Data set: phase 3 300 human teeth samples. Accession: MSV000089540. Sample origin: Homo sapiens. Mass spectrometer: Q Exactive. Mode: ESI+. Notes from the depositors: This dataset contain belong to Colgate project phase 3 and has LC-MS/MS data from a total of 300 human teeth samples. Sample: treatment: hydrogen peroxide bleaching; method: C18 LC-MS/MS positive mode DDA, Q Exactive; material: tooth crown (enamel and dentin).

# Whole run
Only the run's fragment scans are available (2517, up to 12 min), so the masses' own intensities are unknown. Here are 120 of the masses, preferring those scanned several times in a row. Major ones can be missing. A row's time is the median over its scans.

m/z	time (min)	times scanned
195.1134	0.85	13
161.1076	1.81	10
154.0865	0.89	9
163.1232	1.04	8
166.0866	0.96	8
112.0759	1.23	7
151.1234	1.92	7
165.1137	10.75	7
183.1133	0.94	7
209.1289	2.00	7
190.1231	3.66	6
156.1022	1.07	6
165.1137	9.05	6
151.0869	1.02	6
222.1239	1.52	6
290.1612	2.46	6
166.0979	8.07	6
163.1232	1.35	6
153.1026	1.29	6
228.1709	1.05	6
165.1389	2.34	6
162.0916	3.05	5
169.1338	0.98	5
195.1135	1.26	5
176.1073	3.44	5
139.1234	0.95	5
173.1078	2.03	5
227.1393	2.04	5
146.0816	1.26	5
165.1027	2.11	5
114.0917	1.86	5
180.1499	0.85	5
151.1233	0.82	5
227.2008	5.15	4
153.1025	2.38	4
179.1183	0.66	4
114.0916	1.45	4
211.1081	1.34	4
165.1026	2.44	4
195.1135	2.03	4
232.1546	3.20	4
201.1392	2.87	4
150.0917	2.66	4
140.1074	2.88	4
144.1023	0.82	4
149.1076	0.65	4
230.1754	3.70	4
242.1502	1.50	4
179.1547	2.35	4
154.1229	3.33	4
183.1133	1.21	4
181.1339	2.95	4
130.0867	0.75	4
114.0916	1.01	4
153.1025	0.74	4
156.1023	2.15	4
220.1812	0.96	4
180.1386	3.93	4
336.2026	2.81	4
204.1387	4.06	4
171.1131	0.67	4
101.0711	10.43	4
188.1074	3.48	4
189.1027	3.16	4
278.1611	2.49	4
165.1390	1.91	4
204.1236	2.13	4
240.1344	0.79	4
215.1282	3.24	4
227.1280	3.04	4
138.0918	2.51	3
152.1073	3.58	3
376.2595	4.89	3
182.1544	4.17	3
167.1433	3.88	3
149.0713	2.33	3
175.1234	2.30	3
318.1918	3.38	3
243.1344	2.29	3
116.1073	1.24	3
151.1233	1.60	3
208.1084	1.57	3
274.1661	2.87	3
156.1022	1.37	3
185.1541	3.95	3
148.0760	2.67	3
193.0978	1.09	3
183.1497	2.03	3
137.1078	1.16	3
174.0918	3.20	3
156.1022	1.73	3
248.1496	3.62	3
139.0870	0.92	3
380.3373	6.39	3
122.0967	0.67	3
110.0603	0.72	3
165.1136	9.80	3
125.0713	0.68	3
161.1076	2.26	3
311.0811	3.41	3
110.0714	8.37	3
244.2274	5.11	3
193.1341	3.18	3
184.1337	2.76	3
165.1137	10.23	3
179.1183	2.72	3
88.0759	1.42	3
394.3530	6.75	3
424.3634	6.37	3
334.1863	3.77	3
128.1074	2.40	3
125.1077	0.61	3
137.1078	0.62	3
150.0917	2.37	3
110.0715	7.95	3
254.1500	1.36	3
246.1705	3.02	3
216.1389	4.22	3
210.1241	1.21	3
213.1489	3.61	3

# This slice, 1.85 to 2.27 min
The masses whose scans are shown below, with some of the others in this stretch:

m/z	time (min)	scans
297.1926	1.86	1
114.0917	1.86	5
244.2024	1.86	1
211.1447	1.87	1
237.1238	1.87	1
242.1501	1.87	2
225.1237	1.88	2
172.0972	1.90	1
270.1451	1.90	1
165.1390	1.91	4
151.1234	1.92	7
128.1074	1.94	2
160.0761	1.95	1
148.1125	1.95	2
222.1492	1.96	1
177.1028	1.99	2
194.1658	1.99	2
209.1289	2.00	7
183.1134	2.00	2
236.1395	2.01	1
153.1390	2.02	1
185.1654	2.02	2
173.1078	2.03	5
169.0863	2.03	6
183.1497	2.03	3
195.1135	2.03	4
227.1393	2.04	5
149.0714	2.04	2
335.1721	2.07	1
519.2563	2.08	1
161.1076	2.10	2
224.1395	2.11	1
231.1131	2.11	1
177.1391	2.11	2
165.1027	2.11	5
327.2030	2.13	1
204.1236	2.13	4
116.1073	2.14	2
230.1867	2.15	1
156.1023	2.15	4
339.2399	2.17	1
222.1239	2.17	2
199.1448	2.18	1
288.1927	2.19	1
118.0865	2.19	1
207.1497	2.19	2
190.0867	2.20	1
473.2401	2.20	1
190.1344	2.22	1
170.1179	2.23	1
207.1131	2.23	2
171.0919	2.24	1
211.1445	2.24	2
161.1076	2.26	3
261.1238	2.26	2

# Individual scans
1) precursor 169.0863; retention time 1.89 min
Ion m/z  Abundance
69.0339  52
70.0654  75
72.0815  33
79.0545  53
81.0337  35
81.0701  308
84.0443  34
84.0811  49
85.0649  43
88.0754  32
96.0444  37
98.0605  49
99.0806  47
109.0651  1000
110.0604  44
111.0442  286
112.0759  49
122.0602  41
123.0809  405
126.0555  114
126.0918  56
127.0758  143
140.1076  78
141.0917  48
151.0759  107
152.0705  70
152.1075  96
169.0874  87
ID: Composition C9H13O3+; not identified further. Possibly formed in the source. Confidence 1.00.
Peak assignments:
  69.0339 = C4H5O+
  79.0545 = C6H7+ loss of C3H6O3
  81.0701 = C6H9+ loss of C3H4O3
  85.0649 = C5H9O+ loss of C4H4O2
  99.0806 = C6H11O+ loss of C3H2O2
  109.0651 = C7H9O+ loss of C2H4O2
  111.0442 = C6H7O2+ loss of C3H6O
  123.0809 = C8H11O+ loss of CH2O2
  127.0758 = C7H11O2+ loss of C2H2O
  141.0917 = C8H13O2+ loss of CO
  151.0759 = C9H11O2+ loss of H2O
  169.0874 = precursor

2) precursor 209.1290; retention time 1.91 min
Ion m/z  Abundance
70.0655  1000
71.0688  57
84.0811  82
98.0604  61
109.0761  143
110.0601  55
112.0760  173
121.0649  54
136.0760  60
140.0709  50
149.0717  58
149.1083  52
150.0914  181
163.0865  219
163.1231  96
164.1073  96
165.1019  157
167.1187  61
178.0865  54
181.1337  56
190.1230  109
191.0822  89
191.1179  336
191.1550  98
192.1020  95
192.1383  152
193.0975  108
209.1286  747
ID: Composition C11H17N2O2+; not identified further. Confidence 0.97.
Peak assignments:
  70.0655 = C4H8N+
  84.0811 = C5H10N+
  98.0604 = C5H8NO+
  109.0761 = C6H9N2+
  110.0601 = C6H8NO+ loss of C5H9NO
  112.0760 = C6H10NO+ loss of C5H7NO
  121.0649 = C8H9O+ loss of C3H8N2O
  136.0760 = C8H10NO+ loss of C3H7NO
  140.0709 = C7H10NO2+ loss of C4H7N
  149.0717 = C8H9N2O+ loss of C3H8O
  149.1083 = C9H13N2+ loss of C2H4O2
  150.0914 = C9H12NO+ loss of C2H5NO
  163.0865 = C9H11N2O+ loss of C2H6O
  163.1231 = C10H15N2+ loss of CH2O2
  164.1073 = C10H14NO+ loss of CH3NO
  165.1019 = C9H13N2O+ loss of C2H4O
  167.1187 = C9H15N2O+ loss of C2H2O
  178.0865 = C10H12NO2+ loss of CH5N
  181.1337 = C10H17N2O+ loss of CO
  191.1179 = C11H15N2O+ loss of H2O
  192.1020 = C11H14NO2+ loss of NH3
  193.0975 = C10H13N2O2+ loss of CH4
  209.1286 = precursor

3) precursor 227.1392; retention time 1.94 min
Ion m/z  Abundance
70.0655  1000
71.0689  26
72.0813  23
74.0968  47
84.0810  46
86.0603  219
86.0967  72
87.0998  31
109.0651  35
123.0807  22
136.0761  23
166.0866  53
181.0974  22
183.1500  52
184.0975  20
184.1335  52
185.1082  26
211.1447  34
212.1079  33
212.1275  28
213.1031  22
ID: Ion C11H19N2O3+, likely [M+H]+ of C11H18N2O3; structure open. Confidence 0.91.
Peak assignments:
  70.0655 = C4H8N+
  74.0968 = C4H12N+
  84.0810 = C5H10N+
  86.0603 = C4H8NO+
  86.0967 = C5H12N+
  166.0866 = C9H12NO2+ loss of C2H7NO
  183.1500 = C10H19N2O+ loss of CO2
  184.1335 = C10H18NO2+ loss of HNCO

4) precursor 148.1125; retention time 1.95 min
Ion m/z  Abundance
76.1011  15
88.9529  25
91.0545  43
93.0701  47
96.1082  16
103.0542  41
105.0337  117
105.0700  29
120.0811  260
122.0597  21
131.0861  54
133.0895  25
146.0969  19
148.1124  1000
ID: Composition C10H14N+; not identified further. Confidence 1.00.
Peak assignments:
  91.0545 = C7H7+ loss of C3H7N
  93.0701 = C7H9+ loss of C3H5N
  103.0542 = C8H7+ loss of C2H7N
  105.0700 = C8H9+ loss of C2H5N
  120.0811 = C8H10N+ loss of C2H4
  131.0861 = C10H11+ loss of NH3
  148.1124 = precursor

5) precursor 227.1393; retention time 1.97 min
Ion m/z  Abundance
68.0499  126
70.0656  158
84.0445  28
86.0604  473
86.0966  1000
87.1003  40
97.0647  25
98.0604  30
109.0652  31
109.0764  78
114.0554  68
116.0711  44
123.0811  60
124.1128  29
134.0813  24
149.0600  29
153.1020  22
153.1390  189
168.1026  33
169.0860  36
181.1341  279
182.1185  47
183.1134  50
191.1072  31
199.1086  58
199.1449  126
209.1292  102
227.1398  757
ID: Ion C11H19N2O3+, likely [M+H]+ of C11H18N2O3; structure open. Confidence 0.98.
Possible structures for C11H18N2O3 [M+H]+ (probability):
  0.18 CC(C)CC1NC(=O)C2C(O)CCN2C1=O
  0.08 CC(C)CC1N=C(O)C2CCC(O)N2C1=O
  0.07 CCC(C)C1NC(=O)C2C(O)CCN2C1=O
  0.67 not listed
Peak assignments:
  68.0499 = C4H6N+
  70.0656 = C4H8N+
  86.0604 = C4H8NO+
  86.0966 = C5H12N+
  109.0764 = C6H9N2+
  114.0554 = C5H8NO2+
  116.0711 = C5H10NO2+
  123.0811 = C8H11O+
  153.1390 = C9H17N2+ loss of C2H2O3
  181.1341 = C10H17N2O+ loss of CH2O2
  182.1185 = C10H16NO2+ loss of CH3NO
  183.1134 = C9H15N2O2+ loss of C2H4O
  199.1086 = C9H15N2O3+ loss of C2H4
  199.1449 = C10H19N2O2+ loss of CO
  209.1292 = C11H17N2O2+ loss of H2O
  227.1398 = precursor

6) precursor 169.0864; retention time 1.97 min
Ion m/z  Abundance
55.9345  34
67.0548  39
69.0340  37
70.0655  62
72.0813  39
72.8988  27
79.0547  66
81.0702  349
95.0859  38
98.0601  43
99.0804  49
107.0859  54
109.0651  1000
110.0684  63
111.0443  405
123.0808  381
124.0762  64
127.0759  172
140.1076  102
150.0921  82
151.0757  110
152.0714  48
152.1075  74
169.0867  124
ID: Composition C9H13O3+; not identified further. Confidence 1.00.
Peak assignments:
  79.0547 = C6H7+ loss of C3H6O3
  81.0702 = C6H9+ loss of C3H4O3
  99.0804 = C6H11O+ loss of C3H2O2
  107.0859 = C8H11+ loss of CH2O3
  109.0651 = C7H9O+ loss of C2H4O2
  111.0443 = C6H7O2+ loss of C3H6O
  123.0808 = C8H11O+ loss of CH2O2
  127.0759 = C7H11O2+ loss of C2H2O
  151.0757 = C9H11O2+ loss of H2O
  169.0867 = precursor

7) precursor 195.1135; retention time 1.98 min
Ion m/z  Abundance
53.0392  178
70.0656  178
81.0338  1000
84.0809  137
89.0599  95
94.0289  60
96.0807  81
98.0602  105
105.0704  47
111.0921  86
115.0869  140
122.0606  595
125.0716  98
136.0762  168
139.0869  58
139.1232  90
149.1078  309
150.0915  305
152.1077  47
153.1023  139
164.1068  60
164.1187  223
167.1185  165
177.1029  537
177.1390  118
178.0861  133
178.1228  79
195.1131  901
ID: Composition C10H15N2O2+; not identified further. Confidence 0.97.
Peak assignments:
  53.0392 = C4H5+
  70.0656 = C4H8N+
  81.0338 = C5H5O+
  84.0809 = C5H10N+
  94.0289 = C5H4NO+
  96.0807 = C6H10N+ loss of C4H5NO2
  98.0602 = C5H8NO+ loss of C5H7NO
  105.0704 = C8H9+ loss of C2H6N2O2
  111.0921 = C6H11N2+ loss of C4H4O2
  115.0869 = C5H11N2O+ loss of C5H4O
  122.0606 = C7H8NO+ loss of C3H7NO
  125.0716 = C6H9N2O+ loss of C4H6O
  136.0762 = C8H10NO+ loss of C2H5NO
  139.0869 = C7H11N2O+ loss of C3H4O
  139.1232 = C8H15N2+ loss of C2O2
  149.1078 = C9H13N2+ loss of CH2O2
  150.0915 = C9H12NO+ loss of CH3NO
  152.1077 = C9H14NO+ loss of HNCO
  153.1023 = C8H13N2O+ loss of C2H2O
  167.1185 = C9H15N2O+ loss of CO
  177.1029 = C10H13N2O+ loss of H2O
  178.0861 = C10H12NO2+ loss of NH3
  195.1131 = precursor

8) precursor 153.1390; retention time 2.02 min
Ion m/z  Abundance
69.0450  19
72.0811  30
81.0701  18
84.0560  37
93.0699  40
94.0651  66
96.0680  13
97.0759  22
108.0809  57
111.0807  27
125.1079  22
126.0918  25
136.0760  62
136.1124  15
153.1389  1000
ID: Composition C9H17N2+; not identified further. Confidence 0.91.
Peak assignments:
  69.0450 = C3H5N2+ loss of C6H12
  72.0811 = C4H10N+ loss of C5H7N
  81.0701 = C6H9+ loss of C3H8N2
  93.0699 = C7H9+ loss of C2H8N2
  94.0651 = C6H8N+ loss of C3H9N
  97.0759 = C5H9N2+ loss of C4H8
  108.0809 = C7H10N+ loss of C2H7N
  125.1079 = C7H13N2+ loss of C2H4
  136.1124 = C9H14N+ loss of NH3
  153.1389 = precursor

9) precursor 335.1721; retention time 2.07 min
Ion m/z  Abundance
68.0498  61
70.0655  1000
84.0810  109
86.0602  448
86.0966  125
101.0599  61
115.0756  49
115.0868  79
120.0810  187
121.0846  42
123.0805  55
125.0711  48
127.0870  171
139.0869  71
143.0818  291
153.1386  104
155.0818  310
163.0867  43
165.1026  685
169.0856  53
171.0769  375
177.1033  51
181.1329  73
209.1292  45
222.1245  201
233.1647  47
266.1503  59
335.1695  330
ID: Ion C16H23N4O4+, likely [M+H]+ of C16H22N4O4; structure open. Confidence 0.97.
Peak assignments:
  68.0498 = C4H6N+
  70.0655 = C4H8N+
  84.0810 = C5H10N+
  86.0602 = C4H8NO+
  86.0966 = C5H12N+
  101.0599 = C5H9O2+
  115.0756 = C6H11O2+
  115.0868 = C5H11N2O+
  120.0810 = C8H10N+
  123.0805 = C8H11O+
  125.0711 = C6H9N2O+
  127.0870 = C6H11N2O+
  139.0869 = C7H11N2O+
  143.0818 = C6H11N2O2+
  153.1386 = C9H17N2+
  155.0818 = C7H11N2O2+
  163.0867 = C9H11N2O+
  165.1026 = C9H13N2O+
  169.0856 = C9H13O3+
  171.0769 = C7H11N2O3+
  177.1033 = C10H13N2O+
  209.1292 = C11H17N2O2+
  222.1245 = C11H16N3O2+
  233.1647 = C14H21N2O+
  266.1503 = C13H20N3O3+ loss of C3H3NO
  335.1695 = precursor

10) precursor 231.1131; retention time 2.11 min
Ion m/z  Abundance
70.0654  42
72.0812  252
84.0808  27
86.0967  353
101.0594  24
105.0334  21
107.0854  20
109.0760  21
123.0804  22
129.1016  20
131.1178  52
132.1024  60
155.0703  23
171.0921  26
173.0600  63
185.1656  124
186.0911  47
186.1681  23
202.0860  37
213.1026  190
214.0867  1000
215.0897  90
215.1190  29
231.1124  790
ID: Composition C13H15N2O2+; not identified further. Confidence 1.00.
Peak assignments:
  70.0654 = C4H8N+
  72.0812 = C4H10N+
  173.0600 = C11H9O2+ loss of C2H6N2
  186.0911 = C12H12NO+ loss of CH3NO
  213.1026 = C13H13N2O+ loss of H2O
  214.0867 = C13H12NO2+ loss of NH3
  231.1124 = precursor

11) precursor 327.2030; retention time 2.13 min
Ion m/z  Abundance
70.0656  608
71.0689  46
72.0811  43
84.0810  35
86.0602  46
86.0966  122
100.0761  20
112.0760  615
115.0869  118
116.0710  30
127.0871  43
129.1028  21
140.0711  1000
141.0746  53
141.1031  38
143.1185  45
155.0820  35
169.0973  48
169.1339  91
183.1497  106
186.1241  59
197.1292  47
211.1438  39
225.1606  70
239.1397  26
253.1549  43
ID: Ion C15H27N4O4+, likely [M+H]+ of C15H26N4O4; structure open. Confidence 0.99.
Peak assignments:
  70.0656 = C4H8N+
  72.0811 = C4H10N+
  86.0602 = C4H8NO+
  86.0966 = C5H12N+
  112.0760 = C6H10NO+
  115.0869 = C5H11N2O+
  127.0871 = C6H11N2O+
  140.0711 = C7H10NO2+
  143.1185 = C7H15N2O+
  169.0973 = C8H13N2O2+
  169.1339 = C9H17N2O+
  183.1497 = C10H19N2O+
  186.1241 = C8H16N3O2+
  197.1292 = C10H17N2O2+
  225.1606 = C12H21N2O2+
  253.1549 = C13H21N2O3+ loss of C2H6N2O

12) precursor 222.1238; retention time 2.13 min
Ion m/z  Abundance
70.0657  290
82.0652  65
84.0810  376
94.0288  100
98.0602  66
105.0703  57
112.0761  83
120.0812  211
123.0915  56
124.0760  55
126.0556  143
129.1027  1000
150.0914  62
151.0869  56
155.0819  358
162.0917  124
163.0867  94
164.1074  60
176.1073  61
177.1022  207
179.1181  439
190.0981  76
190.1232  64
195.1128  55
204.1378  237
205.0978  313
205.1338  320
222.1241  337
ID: Composition C11H16N3O2+; not identified further. Confidence 0.98.
Peak assignments:
  70.0657 = C4H8N+
  82.0652 = C5H8N+
  84.0810 = C5H10N+
  94.0288 = C5H4NO+
  98.0602 = C5H8NO+
  105.0703 = C8H9+
  112.0761 = C6H10NO+
  120.0812 = C8H10N+
  123.0915 = C7H11N2+ loss of C4H5NO2
  124.0760 = C7H10NO+ loss of C4H6N2O
  126.0556 = C6H8NO2+ loss of C5H8N2
  129.1027 = C6H13N2O+ loss of C5H3NO
  150.0914 = C9H12NO+ loss of C2H4N2O
  151.0869 = C8H11N2O+ loss of C3H5NO
  155.0819 = C7H11N2O2+ loss of C4H5N
  162.0917 = C10H12NO+ loss of CH4N2O
  163.0867 = C9H11N2O+ loss of C2H5NO
  164.1074 = C10H14NO+ loss of CH2N2O
  177.1022 = C10H13N2O+ loss of CH3NO
  179.1181 = C10H15N2O+ loss of HNCO
  190.0981 = C10H12N3O+ loss of CH4O
  195.1128 = C10H15N2O2+ loss of HCN
  205.0978 = C11H13N2O2+ loss of NH3
  222.1241 = precursor

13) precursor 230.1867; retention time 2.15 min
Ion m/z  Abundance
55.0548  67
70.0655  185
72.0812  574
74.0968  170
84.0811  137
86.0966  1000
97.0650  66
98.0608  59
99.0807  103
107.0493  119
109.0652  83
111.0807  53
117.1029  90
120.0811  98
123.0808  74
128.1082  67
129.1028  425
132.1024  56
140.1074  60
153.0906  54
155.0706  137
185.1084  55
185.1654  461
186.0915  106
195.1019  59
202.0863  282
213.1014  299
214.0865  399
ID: Ion C11H24N3O2+, likely [M+H]+ of C11H23N3O2; structure open. Confidence 0.93. Class: Carboxylic acids and derivatives.
Peak assignments:
  55.0548 = C4H7+
  70.0655 = C4H8N+
  72.0812 = C4H10N+
  74.0968 = C4H12N+
  84.0811 = C5H10N+
  86.0966 = C5H12N+
  97.0650 = C6H9O+
  98.0608 = C5H8NO+
  99.0807 = C6H11O+
  107.0493 = C7H7O+
  109.0652 = C7H9O+
  111.0807 = C7H11O+
  117.1029 = C5H13N2O+
  120.0811 = C8H10N+
  123.0808 = C8H11O+
  128.1082 = C7H14NO+
  129.1028 = C6H13N2O+
  132.1024 = C6H14NO2+ loss of C5H10N2
  140.1074 = C8H14NO+ loss of C3H10N2O
  185.1654 = C10H21N2O+ loss of CH3NO

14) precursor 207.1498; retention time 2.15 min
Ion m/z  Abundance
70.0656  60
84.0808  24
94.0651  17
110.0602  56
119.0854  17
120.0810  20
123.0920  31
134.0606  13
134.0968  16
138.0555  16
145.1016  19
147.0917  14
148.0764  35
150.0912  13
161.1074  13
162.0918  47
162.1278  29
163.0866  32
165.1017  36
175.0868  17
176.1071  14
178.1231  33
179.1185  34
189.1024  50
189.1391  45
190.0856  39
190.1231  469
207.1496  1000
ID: Composition C12H19N2O+; not identified further. Confidence 0.99.
Peak assignments:
  70.0656 = C4H8N+
  84.0808 = C5H10N+
  110.0602 = C6H8NO+ loss of C6H11N
  120.0810 = C8H10N+ loss of C4H9NO
  123.0920 = C7H11N2+ loss of C5H8O
  145.1016 = C11H13+ loss of CH6N2O
  148.0764 = C9H10NO+ loss of C3H9N
  162.0918 = C10H12NO+ loss of C2H7N
  162.1278 = C11H16N+ loss of CH3NO
  163.0866 = C9H11N2O+ loss of C3H8
  165.1017 = C9H13N2O+ loss of C3H6
  178.1231 = C11H16NO+ loss of CH3N
  179.1185 = C10H15N2O+ loss of C2H4
  189.1391 = C12H17N2+ loss of H2O
  190.1231 = C12H16NO+ loss of NH3
  207.1496 = precursor

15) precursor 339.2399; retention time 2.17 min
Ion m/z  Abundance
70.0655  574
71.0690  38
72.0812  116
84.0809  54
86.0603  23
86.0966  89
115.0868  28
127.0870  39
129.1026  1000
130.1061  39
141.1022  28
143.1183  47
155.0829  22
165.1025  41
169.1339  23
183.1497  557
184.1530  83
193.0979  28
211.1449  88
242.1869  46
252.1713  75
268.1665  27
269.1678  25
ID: Ion C17H31N4O3+, likely [M+H]+ of C17H30N4O3; structure open. Confidence 0.95.
Peak assignments:
  70.0655 = C4H8N+
  72.0812 = C4H10N+
  84.0809 = C5H10N+
  86.0966 = C5H12N+
  129.1026 = C6H13N2O+
  143.1183 = C7H15N2O+
  165.1025 = C9H13N2O+
  183.1497 = C10H19N2O+
  211.1449 = C11H19N2O2+
  242.1869 = C12H24N3O2+ loss of C5H7NO
  252.1713 = C13H22N3O2+ loss of C4H9NO

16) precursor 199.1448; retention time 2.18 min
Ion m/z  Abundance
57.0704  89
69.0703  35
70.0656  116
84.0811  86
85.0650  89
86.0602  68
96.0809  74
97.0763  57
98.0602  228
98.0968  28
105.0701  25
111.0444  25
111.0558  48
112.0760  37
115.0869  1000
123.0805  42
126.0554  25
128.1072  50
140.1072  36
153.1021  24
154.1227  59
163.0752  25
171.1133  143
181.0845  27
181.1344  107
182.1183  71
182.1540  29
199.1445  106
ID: Composition C10H19N2O2+; not identified further. Confidence 0.99.
Peak assignments:
  57.0704 = C4H9+
  70.0656 = C4H8N+
  84.0811 = C5H10N+
  85.0650 = C5H9O+
  86.0602 = C4H8NO+
  96.0809 = C6H10N+
  97.0763 = C5H9N2+
  98.0602 = C5H8NO+
  111.0558 = C5H7N2O+ loss of C5H12O
  115.0869 = C5H11N2O+ loss of C5H8O
  123.0805 = C8H11O+ loss of C2H8N2O
  128.1072 = C7H14NO+ loss of C3H5NO
  154.1227 = C9H16NO+ loss of CH3NO
  171.1133 = C8H15N2O2+ loss of C2H4
  181.1344 = C10H17N2O+ loss of H2O
  182.1183 = C10H16NO2+ loss of NH3
  199.1445 = precursor

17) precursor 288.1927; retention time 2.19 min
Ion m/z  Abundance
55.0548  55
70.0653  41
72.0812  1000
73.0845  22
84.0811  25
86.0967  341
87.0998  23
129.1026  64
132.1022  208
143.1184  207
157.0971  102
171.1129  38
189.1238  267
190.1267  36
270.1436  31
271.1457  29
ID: Ion C13H26N3O4+, likely [M+H]+ of C13H25N3O4; structure open. Confidence 1.00.
Possible structures for C13H25N3O4 [M+H]+ (probability):
  0.36 Val-Gly-Ile, CCC(C)C(NC(=O)CNC(=O)C(N)C(C)C)C(=O)O
  0.09 Val-Gly-Leu, CC(C)CC(NC(=O)CNC(=O)C(N)C(C)C)C(=O)O
  0.55 not listed
Peak assignments:
  55.0548 = C4H7+
  70.0653 = C4H8N+
  72.0812 = C4H10N+
  86.0967 = C5H12N+
  129.1026 = C6H13N2O+
  132.1022 = C6H14NO2+
  143.1184 = C7H15N2O+
  157.0971 = C7H13N2O2+
  189.1238 = C8H17N2O3+ loss of C5H9NO

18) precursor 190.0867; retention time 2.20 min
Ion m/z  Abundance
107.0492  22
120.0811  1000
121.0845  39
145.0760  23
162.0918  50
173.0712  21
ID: Tentative composition C11H12NO2+. Confidence 0.81.
Peak assignments:
  120.0811 = C8H10N+ loss of C3H2O2
  162.0918 = C10H12NO+ loss of CO

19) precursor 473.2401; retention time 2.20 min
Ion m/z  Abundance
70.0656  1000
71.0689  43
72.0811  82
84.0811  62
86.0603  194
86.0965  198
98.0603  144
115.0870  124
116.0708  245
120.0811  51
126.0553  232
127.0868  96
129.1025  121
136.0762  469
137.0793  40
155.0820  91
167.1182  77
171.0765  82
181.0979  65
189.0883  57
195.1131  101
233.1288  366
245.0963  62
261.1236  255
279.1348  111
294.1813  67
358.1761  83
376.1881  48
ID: Ion C24H33N4O6+, likely [M+H]+ of C24H32N4O6; structure open. Confidence 0.99. Class: Polypeptides.
Possible structures for C24H32N4O6 [M+H]+ (probability):
  0.13 O=C(O)C1CCCN1C(=O)C(Cc1ccc(O)cc1)NC(=O)C1CCCN1C(=O)C1CCCN1 (in silico)
  0.87 not listed
Peak assignments:
  70.0656 = C4H8N+
  72.0811 = C4H10N+
  84.0811 = C5H10N+
  86.0603 = C4H8NO+
  86.0965 = C5H12N+
  98.0603 = C5H8NO+
  115.0870 = C5H11N2O+
  116.0708 = C5H10NO2+
  120.0811 = C8H10N+
  126.0553 = C6H8NO2+
  127.0868 = C6H11N2O+
  129.1025 = C6H13N2O+
  136.0762 = C8H10NO+
  155.0820 = C7H11N2O2+
  167.1182 = C9H15N2O+
  171.0765 = C7H11N2O3+
  181.0979 = C9H13N2O2+
  189.0883 = C7H13N2O4+
  195.1131 = C10H15N2O2+
  233.1288 = C13H17N2O2+
  245.0963 = C18H13O+
  261.1236 = C14H17N2O3+
  279.1348 = C14H19N2O4+
  294.1813 = C15H24N3O3+
  358.1761 = C19H24N3O4+
  376.1881 = C19H26N3O5+ loss of C5H7NO

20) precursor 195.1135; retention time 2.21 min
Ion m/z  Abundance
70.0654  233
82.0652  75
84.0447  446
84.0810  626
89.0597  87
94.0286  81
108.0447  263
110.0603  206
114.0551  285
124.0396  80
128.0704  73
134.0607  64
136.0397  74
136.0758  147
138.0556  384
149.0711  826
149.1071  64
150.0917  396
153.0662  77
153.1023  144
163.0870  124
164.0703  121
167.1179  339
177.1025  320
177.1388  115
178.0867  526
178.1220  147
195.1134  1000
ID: Composition C10H15N2O2+; not identified further. Confidence 0.92.
Peak assignments:
  70.0654 = C4H8N+
  82.0652 = C5H8N+
  84.0447 = C4H6NO+
  84.0810 = C5H10N+
  94.0286 = C5H4NO+
  108.0447 = C6H6NO+ loss of C4H9NO
  110.0603 = C6H8NO+ loss of C4H7NO
  114.0551 = C5H8NO2+ loss of C5H7N
  124.0396 = C6H6NO2+ loss of C4H9N
  128.0704 = C6H10NO2+ loss of C4H5N
  134.0607 = C8H8NO+ loss of C2H7NO
  136.0397 = C7H6NO2+ loss of C3H9N
  136.0758 = C8H10NO+ loss of C2H5NO
  138.0556 = C7H8NO2+ loss of C3H7N
  149.0711 = C8H9N2O+ loss of C2H6O
  149.1071 = C9H13N2+ loss of CH2O2
  150.0917 = C9H12NO+ loss of CH3NO
  153.0662 = C7H9N2O2+ loss of C3H6
  153.1023 = C8H13N2O+ loss of C2H2O
  163.0870 = C9H11N2O+ loss of CH4O
  164.0703 = C9H10NO2+ loss of CH5N
  167.1179 = C9H15N2O+ loss of CO
  177.1025 = C10H13N2O+ loss of H2O
  178.0867 = C10H12NO2+ loss of NH3
  195.1134 = precursor

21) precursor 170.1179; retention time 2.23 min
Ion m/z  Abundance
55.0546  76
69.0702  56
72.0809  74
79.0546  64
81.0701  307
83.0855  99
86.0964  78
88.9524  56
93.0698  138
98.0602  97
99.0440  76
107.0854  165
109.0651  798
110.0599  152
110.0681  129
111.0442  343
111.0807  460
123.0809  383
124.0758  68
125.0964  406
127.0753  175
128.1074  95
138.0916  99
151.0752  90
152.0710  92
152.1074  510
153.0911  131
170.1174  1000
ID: Composition C9H16NO2+; not identified further. Confidence 1.00.
Peak assignments:
  55.0546 = C4H7+
  69.0702 = C5H9+
  72.0809 = C4H10N+ loss of C5H6O2
  79.0546 = C6H7+ loss of C3H9NO2
  81.0701 = C6H9+ loss of C3H7NO2
  83.0855 = C6H11+ loss of C3H5NO2
  86.0964 = C5H12N+ loss of C4H4O2
  93.0698 = C7H9+ loss of C2H7NO2
  98.0602 = C5H8NO+ loss of C4H8O
  99.0440 = C5H7O2+ loss of C4H9N
  107.0854 = C8H11+ loss of CH5NO2
  109.0651 = C7H9O+ loss of C2H7NO
  110.0599 = C6H8NO+ loss of C3H8O
  111.0442 = C6H7O2+ loss of C3H9N
  111.0807 = C7H11O+ loss of C2H5NO
  123.0809 = C8H11O+ loss of CH5NO
  124.0758 = C7H10NO+ loss of C2H6O
  125.0964 = C8H13O+ loss of CH3NO
  127.0753 = C7H11O2+ loss of C2H5N
  128.1074 = C7H14NO+ loss of C2H2O
  138.0916 = C8H12NO+ loss of CH4O
  152.1074 = C9H14NO+ loss of H2O
  153.0911 = C9H13O2+ loss of NH3
  170.1174 = precursor

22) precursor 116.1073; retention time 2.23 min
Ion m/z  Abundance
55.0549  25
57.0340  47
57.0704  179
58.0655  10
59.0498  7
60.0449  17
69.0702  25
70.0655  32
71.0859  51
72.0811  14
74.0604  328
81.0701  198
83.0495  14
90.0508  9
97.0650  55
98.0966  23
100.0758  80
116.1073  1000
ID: Composition C6H14NO+; not identified further. Confidence 1.00.
Peak assignments:
  55.0549 = C4H7+ loss of C2H7NO
  57.0340 = C3H5O+ loss of C3H9N
  57.0704 = C4H9+ loss of C2H5NO
  60.0449 = C2H6NO+ loss of C4H8
  69.0702 = C5H9+ loss of CH5NO
  70.0655 = C4H8N+ loss of C2H6O
  71.0859 = C5H11+ loss of CH3NO
  72.0811 = C4H10N+ loss of C2H4O
  74.0604 = C3H8NO+ loss of C3H6
  81.0701 = C6H9+ loss of H2O + NH3
  98.0966 = C6H12N+ loss of H2O
  100.0758 = C5H10NO+ loss of CH4
  116.1073 = precursor

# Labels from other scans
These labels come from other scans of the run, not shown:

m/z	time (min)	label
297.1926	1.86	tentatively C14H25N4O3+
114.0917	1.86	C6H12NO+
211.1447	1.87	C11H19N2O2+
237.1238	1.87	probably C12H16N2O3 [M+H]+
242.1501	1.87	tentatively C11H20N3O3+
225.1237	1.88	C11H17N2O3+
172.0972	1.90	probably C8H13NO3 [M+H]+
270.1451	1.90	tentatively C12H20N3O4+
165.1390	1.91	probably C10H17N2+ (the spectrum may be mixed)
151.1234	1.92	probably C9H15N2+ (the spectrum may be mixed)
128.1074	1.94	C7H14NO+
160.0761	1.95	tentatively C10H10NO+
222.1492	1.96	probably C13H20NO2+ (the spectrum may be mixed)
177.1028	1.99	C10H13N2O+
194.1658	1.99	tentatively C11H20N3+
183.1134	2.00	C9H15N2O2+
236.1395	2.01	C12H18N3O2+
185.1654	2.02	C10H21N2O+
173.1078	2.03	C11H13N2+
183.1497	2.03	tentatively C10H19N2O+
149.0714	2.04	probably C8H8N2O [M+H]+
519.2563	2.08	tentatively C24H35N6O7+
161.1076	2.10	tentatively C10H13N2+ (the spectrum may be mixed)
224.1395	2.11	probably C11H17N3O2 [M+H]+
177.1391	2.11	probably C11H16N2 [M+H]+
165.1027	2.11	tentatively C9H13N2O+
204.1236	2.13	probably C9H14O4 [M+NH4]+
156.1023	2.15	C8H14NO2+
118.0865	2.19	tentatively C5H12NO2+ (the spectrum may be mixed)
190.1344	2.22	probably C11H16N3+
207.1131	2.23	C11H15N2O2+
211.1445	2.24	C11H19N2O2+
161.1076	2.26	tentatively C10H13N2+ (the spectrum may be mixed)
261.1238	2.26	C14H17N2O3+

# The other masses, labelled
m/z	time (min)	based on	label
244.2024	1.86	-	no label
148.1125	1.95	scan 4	C10H14N+
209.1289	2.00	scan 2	C11H17N2O2+
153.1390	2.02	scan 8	C9H17N2+
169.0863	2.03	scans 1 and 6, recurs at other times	C9H13O3+ (perhaps background, or a peak's tail)
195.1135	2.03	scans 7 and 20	C10H15N2O2+
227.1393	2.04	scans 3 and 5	probably C11H18N2O3 [M+H]+
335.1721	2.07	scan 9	probably C16H22N4O4 [M+H]+
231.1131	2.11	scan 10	C13H15N2O2+
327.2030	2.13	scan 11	probably C15H26N4O4 [M+H]+
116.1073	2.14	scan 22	C6H14NO+
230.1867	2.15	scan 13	probably C11H23N3O2 [M+H]+
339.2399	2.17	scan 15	probably C17H30N4O3 [M+H]+
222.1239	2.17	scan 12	C11H16N3O2+
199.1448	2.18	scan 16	C10H19N2O2+
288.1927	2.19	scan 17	probably C13H25N3O4 [M+H]+
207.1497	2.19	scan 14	C12H19N2O+
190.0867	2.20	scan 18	tentatively C11H12NO2+
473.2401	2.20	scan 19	probably C24H32N4O6 [M+H]+
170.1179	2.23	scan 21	C9H16NO2+
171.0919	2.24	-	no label